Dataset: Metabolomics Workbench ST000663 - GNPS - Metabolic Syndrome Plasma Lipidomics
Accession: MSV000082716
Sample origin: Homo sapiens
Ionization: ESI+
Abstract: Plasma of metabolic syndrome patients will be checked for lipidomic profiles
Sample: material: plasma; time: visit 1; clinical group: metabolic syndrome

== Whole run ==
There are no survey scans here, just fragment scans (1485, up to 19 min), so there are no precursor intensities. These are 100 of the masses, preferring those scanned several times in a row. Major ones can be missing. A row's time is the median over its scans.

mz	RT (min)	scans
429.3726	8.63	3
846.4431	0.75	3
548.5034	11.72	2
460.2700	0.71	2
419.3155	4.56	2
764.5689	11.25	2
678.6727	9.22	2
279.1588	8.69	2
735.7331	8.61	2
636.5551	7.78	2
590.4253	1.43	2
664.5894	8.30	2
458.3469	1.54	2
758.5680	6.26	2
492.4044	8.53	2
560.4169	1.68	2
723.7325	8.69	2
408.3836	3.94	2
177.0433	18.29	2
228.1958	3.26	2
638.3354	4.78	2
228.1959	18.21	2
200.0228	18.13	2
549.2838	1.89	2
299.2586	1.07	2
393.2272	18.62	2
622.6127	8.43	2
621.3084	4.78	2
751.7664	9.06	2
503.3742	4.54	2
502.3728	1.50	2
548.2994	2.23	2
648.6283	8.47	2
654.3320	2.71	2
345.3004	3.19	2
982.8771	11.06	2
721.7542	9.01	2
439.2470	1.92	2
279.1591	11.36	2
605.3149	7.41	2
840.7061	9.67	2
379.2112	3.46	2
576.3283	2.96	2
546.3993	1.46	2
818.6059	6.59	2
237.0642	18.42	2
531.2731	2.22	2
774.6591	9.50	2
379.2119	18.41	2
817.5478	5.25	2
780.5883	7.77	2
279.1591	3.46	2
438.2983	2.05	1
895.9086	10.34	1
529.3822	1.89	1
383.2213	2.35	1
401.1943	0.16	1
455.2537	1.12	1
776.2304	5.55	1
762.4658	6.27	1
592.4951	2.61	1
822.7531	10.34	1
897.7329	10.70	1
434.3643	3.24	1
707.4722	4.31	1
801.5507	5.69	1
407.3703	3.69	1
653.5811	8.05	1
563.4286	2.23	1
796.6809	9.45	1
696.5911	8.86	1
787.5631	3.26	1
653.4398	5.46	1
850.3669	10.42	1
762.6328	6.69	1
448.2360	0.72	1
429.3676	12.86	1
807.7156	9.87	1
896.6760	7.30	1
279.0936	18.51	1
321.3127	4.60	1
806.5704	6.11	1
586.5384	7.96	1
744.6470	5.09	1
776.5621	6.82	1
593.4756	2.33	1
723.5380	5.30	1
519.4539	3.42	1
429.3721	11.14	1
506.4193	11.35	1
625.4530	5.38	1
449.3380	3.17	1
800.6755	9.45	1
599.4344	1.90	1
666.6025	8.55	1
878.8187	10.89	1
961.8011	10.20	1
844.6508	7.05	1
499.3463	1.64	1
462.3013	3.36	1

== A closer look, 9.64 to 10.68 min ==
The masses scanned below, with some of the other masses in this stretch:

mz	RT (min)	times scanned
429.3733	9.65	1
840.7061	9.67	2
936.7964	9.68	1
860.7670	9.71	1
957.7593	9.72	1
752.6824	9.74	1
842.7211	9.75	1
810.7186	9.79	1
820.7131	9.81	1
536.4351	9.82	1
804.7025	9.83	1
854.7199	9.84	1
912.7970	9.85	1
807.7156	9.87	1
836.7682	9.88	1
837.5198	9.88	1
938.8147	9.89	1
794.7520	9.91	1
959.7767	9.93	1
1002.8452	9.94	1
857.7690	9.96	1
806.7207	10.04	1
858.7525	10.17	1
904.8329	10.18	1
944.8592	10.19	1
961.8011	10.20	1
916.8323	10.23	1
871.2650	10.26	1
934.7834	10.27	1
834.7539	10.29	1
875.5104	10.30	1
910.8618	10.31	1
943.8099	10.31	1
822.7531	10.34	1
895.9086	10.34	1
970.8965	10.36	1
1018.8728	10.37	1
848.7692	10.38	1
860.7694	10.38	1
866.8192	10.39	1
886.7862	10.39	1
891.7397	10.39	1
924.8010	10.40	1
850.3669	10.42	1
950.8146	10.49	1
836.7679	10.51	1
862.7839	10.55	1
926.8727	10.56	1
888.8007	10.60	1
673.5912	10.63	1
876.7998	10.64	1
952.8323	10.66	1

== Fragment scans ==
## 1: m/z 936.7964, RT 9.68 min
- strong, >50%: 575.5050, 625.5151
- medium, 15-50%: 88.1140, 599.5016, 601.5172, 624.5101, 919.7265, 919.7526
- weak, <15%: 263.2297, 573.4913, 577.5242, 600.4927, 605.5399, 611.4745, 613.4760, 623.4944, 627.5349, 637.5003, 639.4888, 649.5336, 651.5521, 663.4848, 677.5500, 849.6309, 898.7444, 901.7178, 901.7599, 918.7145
Tentative composition C60H106NO6+.

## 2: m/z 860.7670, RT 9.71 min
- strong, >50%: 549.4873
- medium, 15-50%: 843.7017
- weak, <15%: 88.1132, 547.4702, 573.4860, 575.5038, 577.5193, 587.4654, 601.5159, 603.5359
C54H102NO6+; most likely C54H98O6 as [M+NH4]+. No structure assigned. (p = 0.95).
Peak assignments:
m/z 549.4873 C35H65O4+
m/z 573.4860 C37H65O4+
m/z 575.5038 C37H67O4+
m/z 577.5193 C37H69O4+
m/z 601.5159 C39H69O4+

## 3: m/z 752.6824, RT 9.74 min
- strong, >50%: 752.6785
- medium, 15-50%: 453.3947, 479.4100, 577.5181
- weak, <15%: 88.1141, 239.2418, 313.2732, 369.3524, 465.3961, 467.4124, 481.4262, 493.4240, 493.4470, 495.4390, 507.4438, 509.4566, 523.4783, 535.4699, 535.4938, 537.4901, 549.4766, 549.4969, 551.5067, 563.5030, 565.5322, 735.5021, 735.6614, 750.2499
C46H90NO6+; most likely C46H86O6 as [M+NH4]+. No structure assigned. (p = 0.96). Class: Glycerolipids.
Peak assignments:
m/z 313.2732 C19H37O3+
m/z 369.3524 C27H45+
m/z 453.3947 C28H53O4+
m/z 465.3961 C29H53O4+
m/z 467.4124 C29H55O4+
m/z 479.4100 C30H55O4+
m/z 481.4262 C30H57O4+
m/z 493.4240 C31H57O4+
m/z 495.4390 C31H59O4+
m/z 507.4438 C32H59O4+
m/z 509.4566 C32H61O4+
m/z 535.4699 C34H63O4+
m/z 537.4901 C34H65O4+
m/z 551.5067 C35H67O4+
m/z 563.5030 C36H67O4+
m/z 577.5181 C37H69O4+
m/z 752.6785 C46H90NO6+ precursor

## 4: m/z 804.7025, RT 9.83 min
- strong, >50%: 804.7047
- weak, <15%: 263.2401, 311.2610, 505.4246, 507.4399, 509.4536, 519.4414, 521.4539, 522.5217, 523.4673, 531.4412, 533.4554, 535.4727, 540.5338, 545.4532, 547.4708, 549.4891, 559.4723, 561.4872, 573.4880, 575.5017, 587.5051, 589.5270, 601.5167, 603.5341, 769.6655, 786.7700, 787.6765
The ion is C50H94NO6+. (p = 0.98). Class: Glycerolipids.
Peak assignments:
m/z 505.4246 C32H57O4+
m/z 507.4399 C32H59O4+
m/z 509.4536 C32H61O4+
m/z 519.4414 C33H59O4+
m/z 521.4539 C33H61O4+
m/z 522.5217 C34H68NO2+
m/z 531.4412 C34H59O4+
m/z 533.4554 C34H61O4+
m/z 535.4727 C34H63O4+
m/z 540.5338 C34H70NO3+
m/z 547.4708 C35H63O4+
m/z 549.4891 C35H65O4+
m/z 559.4723 C36H63O4+
m/z 561.4872 C36H65O4+
m/z 573.4880 C37H65O4+
m/z 575.5017 C37H67O4+
m/z 587.5051 C38H67O4+
m/z 601.5167 C39H69O4+
m/z 603.5341 C39H71O4+
m/z 787.6765 C50H91O6+
m/z 804.7047 C50H94NO6+ precursor

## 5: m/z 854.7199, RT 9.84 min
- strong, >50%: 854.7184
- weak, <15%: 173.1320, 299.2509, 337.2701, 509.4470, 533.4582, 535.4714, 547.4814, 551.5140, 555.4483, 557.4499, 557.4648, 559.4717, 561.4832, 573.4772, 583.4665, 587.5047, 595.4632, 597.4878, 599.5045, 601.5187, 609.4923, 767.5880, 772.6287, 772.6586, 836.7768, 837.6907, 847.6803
The ion is C54H96NO6+. (p = 0.98). Class: Glycerolipids.
Peak assignments:
m/z 173.1320 C13H17+
m/z 533.4582 C34H61O4+
m/z 535.4714 C34H63O4+
m/z 559.4717 C36H63O4+
m/z 573.4772 C36H63NO4+•
m/z 587.5047 C38H67O4+
m/z 595.4632 C38H61NO4+•
m/z 597.4878 C39H65O4+
m/z 599.5045 C39H67O4+
m/z 601.5187 C39H69O4+
m/z 772.6586 C52H86NO3+
m/z 854.7184 C54H96NO6+ precursor

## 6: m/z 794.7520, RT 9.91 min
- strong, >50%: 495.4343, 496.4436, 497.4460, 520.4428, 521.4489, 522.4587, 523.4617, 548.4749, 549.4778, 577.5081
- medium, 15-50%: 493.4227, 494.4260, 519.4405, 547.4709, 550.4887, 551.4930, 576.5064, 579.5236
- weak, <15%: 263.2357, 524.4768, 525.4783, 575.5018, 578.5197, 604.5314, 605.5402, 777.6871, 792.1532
Tentative composition C50H100NO5+.

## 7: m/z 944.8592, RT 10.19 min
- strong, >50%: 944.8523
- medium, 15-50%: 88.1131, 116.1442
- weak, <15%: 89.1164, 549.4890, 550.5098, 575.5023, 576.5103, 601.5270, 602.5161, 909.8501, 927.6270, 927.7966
By mass alone: 116.1442 C7H18N+, 88.1131 C5H14N+. No formula scored well. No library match.

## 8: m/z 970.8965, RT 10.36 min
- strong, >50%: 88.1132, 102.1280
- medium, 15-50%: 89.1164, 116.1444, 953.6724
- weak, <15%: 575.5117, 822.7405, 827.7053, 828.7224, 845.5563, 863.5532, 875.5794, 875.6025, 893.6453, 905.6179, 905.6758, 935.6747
By mass alone: 116.1444 C7H18N+, 102.1280 C6H16N+. No formula scored well. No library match.

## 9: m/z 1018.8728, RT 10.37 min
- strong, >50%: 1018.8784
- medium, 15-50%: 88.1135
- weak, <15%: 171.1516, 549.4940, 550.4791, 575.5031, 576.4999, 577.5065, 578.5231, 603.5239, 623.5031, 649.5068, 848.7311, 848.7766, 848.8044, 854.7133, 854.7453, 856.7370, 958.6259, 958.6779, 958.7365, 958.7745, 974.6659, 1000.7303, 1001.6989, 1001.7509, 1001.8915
Tentative composition C64H117NNaO6+. Another ion of the same compound would help confirm this.

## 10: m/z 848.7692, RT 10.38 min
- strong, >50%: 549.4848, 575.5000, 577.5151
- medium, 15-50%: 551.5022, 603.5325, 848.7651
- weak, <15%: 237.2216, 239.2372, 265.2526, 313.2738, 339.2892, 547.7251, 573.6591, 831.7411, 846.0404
Level 3: TG 50:2 | C53H98O6 | [M+NH4]+.
Peak assignments:
m/z 265.2526 C18H33O+
m/z 549.4848 C35H65O4+
m/z 551.5022 C35H67O4+
m/z 603.5325 C39H71O4+
m/z 831.7411 C53H99O6+
m/z 848.7651 C53H102NO6+ precursor

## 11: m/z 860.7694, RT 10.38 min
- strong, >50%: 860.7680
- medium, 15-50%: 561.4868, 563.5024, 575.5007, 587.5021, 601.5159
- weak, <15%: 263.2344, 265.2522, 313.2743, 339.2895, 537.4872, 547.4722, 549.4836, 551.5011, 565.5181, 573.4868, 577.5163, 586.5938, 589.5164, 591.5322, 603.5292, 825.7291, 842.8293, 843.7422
[M+NH4]+ of TG 51:3, C54H98O6 (rule-based lipid annotation).
Peak assignments:
m/z 339.2895 C21H39O3+
m/z 551.5011 C35H67O4+
m/z 561.4868 C36H65O4+
m/z 563.5024 C36H67O4+
m/z 565.5181 C36H69O4+
m/z 573.4868 C37H65O4+
m/z 575.5007 C37H67O4+
m/z 577.5163 C37H69O4+
m/z 587.5021 C38H67O4+
m/z 589.5164 C38H69O4+
m/z 601.5159 C39H69O4+
m/z 843.7422 C54H99O6+
m/z 860.7680 C54H102NO6+ precursor

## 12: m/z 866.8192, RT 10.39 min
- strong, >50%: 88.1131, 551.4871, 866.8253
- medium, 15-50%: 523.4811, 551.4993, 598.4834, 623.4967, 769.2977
Tentative composition C54H108NO6+. This scan alone may not settle the call.

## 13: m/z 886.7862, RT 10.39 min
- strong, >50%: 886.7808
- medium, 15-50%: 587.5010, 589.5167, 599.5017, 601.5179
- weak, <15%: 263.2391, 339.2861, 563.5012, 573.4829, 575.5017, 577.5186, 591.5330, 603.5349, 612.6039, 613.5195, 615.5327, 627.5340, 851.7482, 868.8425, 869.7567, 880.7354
Level 3: TG 53:4 | C56H100O6 | [M+NH4]+.
Peak assignments:
m/z 563.5012 C36H67O4+
m/z 575.5017 C37H67O4+
m/z 587.5010 C38H67O4+
m/z 589.5167 C38H69O4+
m/z 591.5330 C38H71O4+
m/z 599.5017 C39H67O4+
m/z 601.5179 C39H69O4+
m/z 603.5349 C39H71O4+
m/z 613.5195 C40H69O4+
m/z 615.5327 C40H71O4+
m/z 851.7482 C56H99O5+
m/z 869.7567 C56H101O6+
m/z 886.7808 C56H104NO6+ precursor

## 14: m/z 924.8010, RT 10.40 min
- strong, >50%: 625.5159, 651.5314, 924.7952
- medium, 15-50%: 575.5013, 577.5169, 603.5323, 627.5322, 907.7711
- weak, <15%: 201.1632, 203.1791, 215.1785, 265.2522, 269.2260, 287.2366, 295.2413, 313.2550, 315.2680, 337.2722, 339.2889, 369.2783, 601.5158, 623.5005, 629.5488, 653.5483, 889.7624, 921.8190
Lipid: TG 56:6 (C59H102O6, [M+NH4]+).
Peak assignments:
m/z 203.1791 C15H23+
m/z 269.2260 C20H29+
m/z 287.2366 C20H31O+
m/z 295.2413 C22H31+
m/z 339.2889 C21H39O3+
m/z 575.5013 C37H67O4+
m/z 577.5169 C37H69O4+
m/z 601.5158 C39H69O4+
m/z 603.5323 C39H71O4+
m/z 623.5005 C41H67O4+
m/z 625.5159 C41H69O4+
m/z 627.5322 C41H71O4+
m/z 651.5314 C43H71O4+
m/z 889.7624 C59H101O5+
m/z 907.7711 C59H103O6+
m/z 924.7952 C59H106NO6+ precursor

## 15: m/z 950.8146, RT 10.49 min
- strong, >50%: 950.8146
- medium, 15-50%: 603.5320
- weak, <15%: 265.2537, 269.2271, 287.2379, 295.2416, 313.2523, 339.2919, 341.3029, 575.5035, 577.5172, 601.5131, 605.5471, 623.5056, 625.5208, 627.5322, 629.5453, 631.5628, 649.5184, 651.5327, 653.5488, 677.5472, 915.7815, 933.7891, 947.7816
triacylglycerol; TG 58:7; C61H104O6; [M+NH4]+.
Peak assignments:
m/z 313.2523 C22H33O+
m/z 577.5172 C37H69O4+
m/z 603.5320 C39H71O4+
m/z 625.5208 C41H69O4+
m/z 627.5322 C41H71O4+
m/z 649.5184 C43H69O4+
m/z 651.5327 C43H71O4+
m/z 653.5488 C43H73O4+
m/z 677.5472 C45H73O4+
m/z 915.7815 C61H103O5+
m/z 933.7891 C61H105O6+
m/z 950.8146 C61H108NO6+ precursor

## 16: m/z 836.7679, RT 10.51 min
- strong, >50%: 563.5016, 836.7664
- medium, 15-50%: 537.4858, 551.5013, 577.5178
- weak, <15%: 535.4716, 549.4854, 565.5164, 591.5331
Level 3: TG 49:1 | C52H98O6 | [M+NH4]+.
Peak assignments:
m/z 537.4858 C34H65O4+
m/z 549.4854 C35H65O4+
m/z 551.5013 C35H67O4+
m/z 563.5016 C36H67O4+
m/z 565.5164 C36H69O4+
m/z 577.5178 C37H69O4+
m/z 591.5331 C38H71O4+
m/z 836.7664 C52H102NO6+ precursor

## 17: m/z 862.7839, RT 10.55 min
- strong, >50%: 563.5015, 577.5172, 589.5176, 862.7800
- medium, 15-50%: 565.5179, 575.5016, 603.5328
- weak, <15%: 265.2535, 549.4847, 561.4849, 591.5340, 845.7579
Lipid: TG 51:2 (C54H100O6, [M+NH4]+).
Peak assignments:
m/z 561.4849 C36H65O4+
m/z 563.5015 C36H67O4+
m/z 565.5179 C36H69O4+
m/z 575.5016 C37H67O4+
m/z 577.5172 C37H69O4+
m/z 589.5176 C38H69O4+
m/z 591.5340 C38H71O4+
m/z 603.5328 C39H71O4+
m/z 845.7579 C54H101O6+
m/z 862.7800 C54H104NO6+ precursor

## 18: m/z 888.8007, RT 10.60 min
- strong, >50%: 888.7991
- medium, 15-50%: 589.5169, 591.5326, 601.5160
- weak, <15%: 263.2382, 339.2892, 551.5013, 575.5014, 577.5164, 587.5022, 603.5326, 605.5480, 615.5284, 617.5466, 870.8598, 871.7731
Lipid: TG 53:3 (C56H102O6, [M+NH4]+).
Peak assignments:
m/z 551.5013 C35H67O4+
m/z 575.5014 C37H67O4+
m/z 577.5164 C37H69O4+
m/z 587.5022 C38H67O4+
m/z 589.5169 C38H69O4+
m/z 591.5326 C38H71O4+
m/z 601.5160 C39H69O4+
m/z 603.5326 C39H71O4+
m/z 871.7731 C56H103O6+
m/z 888.7991 C56H106NO6+ precursor

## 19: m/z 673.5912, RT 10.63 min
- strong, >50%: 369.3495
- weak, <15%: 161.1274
A weak lead: CE 18:1, C45H78O2, [M+Na]+. This scan alone may not settle the call. (p = 0.67)

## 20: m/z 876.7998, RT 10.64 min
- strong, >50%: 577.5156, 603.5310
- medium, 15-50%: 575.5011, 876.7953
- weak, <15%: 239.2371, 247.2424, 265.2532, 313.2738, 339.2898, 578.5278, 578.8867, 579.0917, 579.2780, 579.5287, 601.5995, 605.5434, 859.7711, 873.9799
Lipid: TG 52:2 (C55H102O6, [M+NH4]+).
Peak assignments:
m/z 265.2532 C18H33O+
m/z 575.5011 C37H67O4+
m/z 859.7711 C55H103O6+
m/z 876.7953 C55H106NO6+ precursor

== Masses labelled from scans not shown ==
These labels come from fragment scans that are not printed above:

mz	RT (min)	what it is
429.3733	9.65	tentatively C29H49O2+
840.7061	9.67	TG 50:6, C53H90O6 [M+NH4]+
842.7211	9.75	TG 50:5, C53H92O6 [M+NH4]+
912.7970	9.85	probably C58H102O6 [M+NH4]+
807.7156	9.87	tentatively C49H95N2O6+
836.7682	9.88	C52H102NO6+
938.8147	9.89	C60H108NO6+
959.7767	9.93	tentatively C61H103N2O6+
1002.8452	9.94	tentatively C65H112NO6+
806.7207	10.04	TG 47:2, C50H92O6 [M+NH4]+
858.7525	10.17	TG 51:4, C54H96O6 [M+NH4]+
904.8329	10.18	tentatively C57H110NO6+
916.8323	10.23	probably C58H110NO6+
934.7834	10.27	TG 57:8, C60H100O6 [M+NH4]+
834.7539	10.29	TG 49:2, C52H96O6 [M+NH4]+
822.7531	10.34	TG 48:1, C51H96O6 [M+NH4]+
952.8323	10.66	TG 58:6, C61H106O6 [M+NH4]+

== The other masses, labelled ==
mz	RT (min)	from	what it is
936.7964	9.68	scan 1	tentatively C60H106NO6+
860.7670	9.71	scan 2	probably C54H98O6 [M+NH4]+
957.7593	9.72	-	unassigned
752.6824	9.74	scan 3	probably C46H86O6 [M+NH4]+
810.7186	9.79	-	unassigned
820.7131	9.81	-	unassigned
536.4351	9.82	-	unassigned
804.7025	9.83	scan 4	C50H94NO6+
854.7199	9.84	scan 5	C54H96NO6+
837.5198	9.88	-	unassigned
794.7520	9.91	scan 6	tentatively C50H100NO5+
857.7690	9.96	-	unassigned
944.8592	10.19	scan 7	unassigned
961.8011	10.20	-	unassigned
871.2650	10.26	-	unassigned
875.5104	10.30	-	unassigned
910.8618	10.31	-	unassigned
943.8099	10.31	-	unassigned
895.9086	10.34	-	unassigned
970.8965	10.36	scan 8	unassigned
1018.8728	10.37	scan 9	tentatively C64H117NNaO6+
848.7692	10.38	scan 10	TG 50:2, C53H98O6 [M+NH4]+
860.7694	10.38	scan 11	TG 51:3, C54H98O6 [M+NH4]+
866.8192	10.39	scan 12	tentatively C54H108NO6+
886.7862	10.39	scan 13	TG 53:4, C56H100O6 [M+NH4]+
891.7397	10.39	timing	probably [M+Na]+ of the molecule that gives 886.7862 (TG 53:4)
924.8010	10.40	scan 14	TG 56:6, C59H102O6 [M+NH4]+
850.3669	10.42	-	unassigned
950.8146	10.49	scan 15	TG 58:7, C61H104O6 [M+NH4]+
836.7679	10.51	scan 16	TG 49:1, C52H98O6 [M+NH4]+
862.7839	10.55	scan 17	TG 51:2, C54H100O6 [M+NH4]+
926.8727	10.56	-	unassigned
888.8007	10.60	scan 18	TG 53:3, C56H102O6 [M+NH4]+
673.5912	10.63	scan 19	tentatively CE 18:1, C45H78O2 [M+Na]+
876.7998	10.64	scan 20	TG 52:2, C55H102O6 [M+NH4]+

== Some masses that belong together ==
- At 10.39 min, 2 masses probably come from one molecule, TG 53:4 (C56H100O6): 886.7862 [M+NH4]+ and 891.7397 [M+Na]+.